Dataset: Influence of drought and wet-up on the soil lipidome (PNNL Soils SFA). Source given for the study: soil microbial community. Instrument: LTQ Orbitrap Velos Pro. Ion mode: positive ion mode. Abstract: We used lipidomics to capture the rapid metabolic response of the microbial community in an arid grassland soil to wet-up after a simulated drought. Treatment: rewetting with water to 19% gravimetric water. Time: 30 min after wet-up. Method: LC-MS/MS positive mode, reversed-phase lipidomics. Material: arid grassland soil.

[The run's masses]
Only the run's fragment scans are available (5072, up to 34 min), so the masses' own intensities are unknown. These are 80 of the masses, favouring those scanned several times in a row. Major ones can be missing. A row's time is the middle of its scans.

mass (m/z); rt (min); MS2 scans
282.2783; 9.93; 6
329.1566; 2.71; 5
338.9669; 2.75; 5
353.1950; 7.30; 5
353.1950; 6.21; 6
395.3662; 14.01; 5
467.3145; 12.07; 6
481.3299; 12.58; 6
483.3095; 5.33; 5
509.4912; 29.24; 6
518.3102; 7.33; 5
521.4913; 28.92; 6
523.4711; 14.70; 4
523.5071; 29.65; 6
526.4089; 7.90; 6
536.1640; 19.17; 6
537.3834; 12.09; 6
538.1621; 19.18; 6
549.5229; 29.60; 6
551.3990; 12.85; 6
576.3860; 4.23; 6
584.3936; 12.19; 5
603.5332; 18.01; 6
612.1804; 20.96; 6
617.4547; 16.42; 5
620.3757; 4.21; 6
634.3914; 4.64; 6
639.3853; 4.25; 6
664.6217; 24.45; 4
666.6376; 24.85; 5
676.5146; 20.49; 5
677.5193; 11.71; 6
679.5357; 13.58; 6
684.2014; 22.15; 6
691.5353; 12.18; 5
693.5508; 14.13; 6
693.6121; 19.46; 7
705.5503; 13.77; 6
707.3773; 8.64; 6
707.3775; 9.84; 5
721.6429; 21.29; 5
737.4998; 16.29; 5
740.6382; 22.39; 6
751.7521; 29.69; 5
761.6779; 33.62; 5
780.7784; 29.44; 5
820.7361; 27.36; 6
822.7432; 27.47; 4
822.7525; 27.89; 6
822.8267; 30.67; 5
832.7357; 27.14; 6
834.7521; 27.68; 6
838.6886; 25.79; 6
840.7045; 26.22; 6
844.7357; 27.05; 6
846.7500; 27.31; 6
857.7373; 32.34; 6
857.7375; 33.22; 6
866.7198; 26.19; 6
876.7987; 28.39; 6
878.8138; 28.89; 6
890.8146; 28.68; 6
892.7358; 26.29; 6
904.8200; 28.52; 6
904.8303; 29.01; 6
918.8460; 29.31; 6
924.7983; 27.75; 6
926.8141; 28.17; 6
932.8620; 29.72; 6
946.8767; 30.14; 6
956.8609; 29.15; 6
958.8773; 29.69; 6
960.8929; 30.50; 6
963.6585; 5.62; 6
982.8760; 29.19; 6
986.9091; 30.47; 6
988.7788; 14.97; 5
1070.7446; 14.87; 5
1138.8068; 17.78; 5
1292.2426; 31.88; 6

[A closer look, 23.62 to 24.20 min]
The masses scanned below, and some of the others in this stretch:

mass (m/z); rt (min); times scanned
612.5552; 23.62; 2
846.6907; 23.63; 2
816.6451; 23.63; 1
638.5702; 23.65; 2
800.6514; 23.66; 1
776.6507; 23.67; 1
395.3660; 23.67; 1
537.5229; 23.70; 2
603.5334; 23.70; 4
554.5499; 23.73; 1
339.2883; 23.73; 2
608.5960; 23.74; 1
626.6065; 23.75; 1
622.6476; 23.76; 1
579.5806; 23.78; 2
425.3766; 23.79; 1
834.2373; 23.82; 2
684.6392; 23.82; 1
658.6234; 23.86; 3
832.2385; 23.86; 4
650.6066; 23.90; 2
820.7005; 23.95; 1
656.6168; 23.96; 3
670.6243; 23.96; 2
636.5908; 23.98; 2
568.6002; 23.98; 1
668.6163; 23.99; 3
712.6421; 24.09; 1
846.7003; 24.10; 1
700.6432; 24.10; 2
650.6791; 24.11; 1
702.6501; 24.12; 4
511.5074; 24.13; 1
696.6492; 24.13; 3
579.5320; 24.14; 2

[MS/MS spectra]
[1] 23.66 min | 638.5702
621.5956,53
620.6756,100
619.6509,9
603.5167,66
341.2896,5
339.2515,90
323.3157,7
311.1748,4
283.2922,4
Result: Best ion formula, uncertain: C39H76NO5+. A better scan would help confirm this.

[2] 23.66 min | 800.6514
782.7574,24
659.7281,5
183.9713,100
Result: Best ion formula, uncertain: C46H91NO7P+. A better scan would help confirm this. Much of the strong signal is not assigned to this ion.

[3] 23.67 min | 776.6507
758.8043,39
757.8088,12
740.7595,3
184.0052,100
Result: Best ion formula, uncertain: C44H91NO7P+. A better scan would help confirm this. Much of the strong signal is not assigned to this ion.

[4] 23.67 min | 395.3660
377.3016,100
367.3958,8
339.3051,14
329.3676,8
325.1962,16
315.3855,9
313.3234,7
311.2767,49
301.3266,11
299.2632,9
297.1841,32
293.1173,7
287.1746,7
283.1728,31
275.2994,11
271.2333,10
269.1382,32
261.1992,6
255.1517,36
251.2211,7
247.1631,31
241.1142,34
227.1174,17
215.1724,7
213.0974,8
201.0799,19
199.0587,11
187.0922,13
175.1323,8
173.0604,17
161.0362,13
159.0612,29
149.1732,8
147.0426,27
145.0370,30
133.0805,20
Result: Best ion formula, uncertain: C29H47+. A better scan would help confirm this. Much of the strong signal is not assigned to this ion.

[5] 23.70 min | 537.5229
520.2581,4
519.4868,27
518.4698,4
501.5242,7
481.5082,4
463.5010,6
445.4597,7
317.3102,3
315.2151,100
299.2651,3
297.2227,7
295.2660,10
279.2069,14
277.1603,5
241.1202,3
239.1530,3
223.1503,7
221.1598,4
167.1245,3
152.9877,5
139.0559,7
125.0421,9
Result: Best ion formula, uncertain: C35H69O3+. A better scan would help confirm this.

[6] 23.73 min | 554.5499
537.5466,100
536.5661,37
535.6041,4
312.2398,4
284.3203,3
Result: Best ion formula, uncertain: C35H72NO3+.

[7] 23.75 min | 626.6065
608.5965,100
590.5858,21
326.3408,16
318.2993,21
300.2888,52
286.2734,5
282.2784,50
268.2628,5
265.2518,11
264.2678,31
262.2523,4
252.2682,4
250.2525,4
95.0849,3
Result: Tentatively the lipid Cer 39:0;O3 (C39H79NO4, [M+H]+).

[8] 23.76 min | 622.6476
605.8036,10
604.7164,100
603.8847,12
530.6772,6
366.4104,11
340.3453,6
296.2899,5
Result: Best ion formula, uncertain: C41H84NO2+.

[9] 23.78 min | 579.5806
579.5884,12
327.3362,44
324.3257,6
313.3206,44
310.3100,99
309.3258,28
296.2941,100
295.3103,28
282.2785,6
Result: Likely N-[2-(heptadecanoylamino)ethyl]octadecanamide, CCCCCCCCCCCCCCCCCC(=O)NCCNC(=O)CCCCCCCCCCCCCCCC or a close isomer (C37H74N2O2, [M+H]+). Likely class: Fatty Acyls.

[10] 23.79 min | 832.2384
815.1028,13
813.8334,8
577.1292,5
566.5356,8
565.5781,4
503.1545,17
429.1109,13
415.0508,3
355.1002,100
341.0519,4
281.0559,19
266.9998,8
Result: Reads as siloxane background ion. A better scan would help confirm this.

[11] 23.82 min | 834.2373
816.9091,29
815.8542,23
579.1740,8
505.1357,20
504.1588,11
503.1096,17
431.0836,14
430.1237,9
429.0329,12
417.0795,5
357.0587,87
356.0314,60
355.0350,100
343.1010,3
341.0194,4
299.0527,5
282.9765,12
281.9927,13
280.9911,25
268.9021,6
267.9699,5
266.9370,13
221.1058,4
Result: Reads as siloxane background ion. A better scan would help confirm this.

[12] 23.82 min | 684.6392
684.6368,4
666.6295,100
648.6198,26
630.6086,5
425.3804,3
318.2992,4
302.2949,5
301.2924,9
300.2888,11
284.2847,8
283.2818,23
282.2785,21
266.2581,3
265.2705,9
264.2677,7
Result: The ion is C42H84NO5+. The selected precursor is its M+2 isotope peak.

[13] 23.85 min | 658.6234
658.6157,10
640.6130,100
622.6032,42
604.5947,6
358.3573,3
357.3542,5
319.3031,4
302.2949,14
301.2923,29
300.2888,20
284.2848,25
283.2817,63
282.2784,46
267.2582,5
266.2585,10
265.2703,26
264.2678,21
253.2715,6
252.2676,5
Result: The ion is C40H82NO5+. The selected precursor is its M+2 isotope peak.

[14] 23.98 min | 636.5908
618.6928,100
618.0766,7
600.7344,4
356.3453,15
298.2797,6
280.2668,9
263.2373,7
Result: Best ion formula, uncertain: C40H78NO4+. Much of the strong signal is not assigned to this ion.

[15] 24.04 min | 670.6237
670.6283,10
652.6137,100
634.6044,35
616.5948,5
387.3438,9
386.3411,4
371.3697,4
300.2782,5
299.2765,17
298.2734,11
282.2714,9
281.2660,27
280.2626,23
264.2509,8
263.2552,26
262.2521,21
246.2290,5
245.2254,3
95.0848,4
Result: Ranked ion formulas (unconfirmed): C43H80N3O2+ 0.19; C41H85NO3P+ 0.17. Neutral losses: H2O to 652.6137, 2 H2O to 634.6044.

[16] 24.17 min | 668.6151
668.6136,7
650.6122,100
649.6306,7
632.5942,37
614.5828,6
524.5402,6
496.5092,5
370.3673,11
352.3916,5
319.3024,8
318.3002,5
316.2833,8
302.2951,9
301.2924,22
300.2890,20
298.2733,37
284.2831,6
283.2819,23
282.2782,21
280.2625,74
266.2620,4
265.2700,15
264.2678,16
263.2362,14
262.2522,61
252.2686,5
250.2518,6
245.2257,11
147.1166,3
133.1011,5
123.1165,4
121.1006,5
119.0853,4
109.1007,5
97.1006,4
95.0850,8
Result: Fragment formulas: 632.5942 C41H78NO3+, 300.2890 C18H38NO2+, 298.2733 C18H36NO2+, 282.2782 C18H36NO+, 280.2625 C18H34NO+, 262.2522 C18H32N+. Best ion formula, uncertain: C41H82NO5+.

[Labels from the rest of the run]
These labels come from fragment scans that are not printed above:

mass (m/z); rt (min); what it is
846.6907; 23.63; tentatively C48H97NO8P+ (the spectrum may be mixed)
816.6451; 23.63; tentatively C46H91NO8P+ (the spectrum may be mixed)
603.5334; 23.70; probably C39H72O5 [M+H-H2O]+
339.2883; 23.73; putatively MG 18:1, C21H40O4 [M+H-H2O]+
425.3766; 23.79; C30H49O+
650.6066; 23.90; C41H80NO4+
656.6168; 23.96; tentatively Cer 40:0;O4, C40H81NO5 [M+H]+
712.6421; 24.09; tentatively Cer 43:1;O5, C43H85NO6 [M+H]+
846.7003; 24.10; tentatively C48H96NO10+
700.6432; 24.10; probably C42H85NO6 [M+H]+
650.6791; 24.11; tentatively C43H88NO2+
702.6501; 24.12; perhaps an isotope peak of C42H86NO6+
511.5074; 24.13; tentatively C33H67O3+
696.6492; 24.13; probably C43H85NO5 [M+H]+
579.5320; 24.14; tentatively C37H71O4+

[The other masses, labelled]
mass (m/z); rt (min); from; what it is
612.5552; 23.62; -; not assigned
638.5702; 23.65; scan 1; tentatively C39H76NO5+
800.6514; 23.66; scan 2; tentatively C46H91NO7P+ (the spectrum may be mixed)
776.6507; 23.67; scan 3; tentatively C44H91NO7P+ (the spectrum may be mixed)
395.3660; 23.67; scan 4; tentatively C29H47+ (the spectrum may be mixed)
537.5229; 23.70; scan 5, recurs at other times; tentatively C35H69O3+ (perhaps background, or a peak's tail)
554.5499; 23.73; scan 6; tentatively C35H72NO3+
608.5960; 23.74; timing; probably [M+H-H2O]+ of the molecule that gives 626.6065 (tentatively Cer 39:0;O3)
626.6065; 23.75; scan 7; tentatively Cer 39:0;O3, C39H79NO4 [M+H]+
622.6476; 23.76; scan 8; tentatively C41H84NO2+
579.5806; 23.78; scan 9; likely N-[2-(heptadecanoylamino)ethyl]octadecanamide or an isomer, C37H74N2O2 [M+H]+, usually a lab contaminant
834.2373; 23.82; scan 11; probably a siloxane background ion
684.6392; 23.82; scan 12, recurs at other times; perhaps an isotope peak of C42H84NO5+ (perhaps background, or a peak's tail)
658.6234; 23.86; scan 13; perhaps an isotope peak of C40H82NO5+
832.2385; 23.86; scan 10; probably a siloxane background ion
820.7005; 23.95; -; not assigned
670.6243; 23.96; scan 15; not assigned
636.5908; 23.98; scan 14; tentatively C40H78NO4+ (the spectrum may be mixed)
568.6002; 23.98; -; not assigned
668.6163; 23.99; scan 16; tentatively C41H82NO5+

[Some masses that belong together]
- At 23.75 min, 2 masses probably come from one molecule, tentatively Cer 39:0;O3 (C39H79NO4): 626.6065 [M+H]+ and 608.5960 [M+H-H2O]+.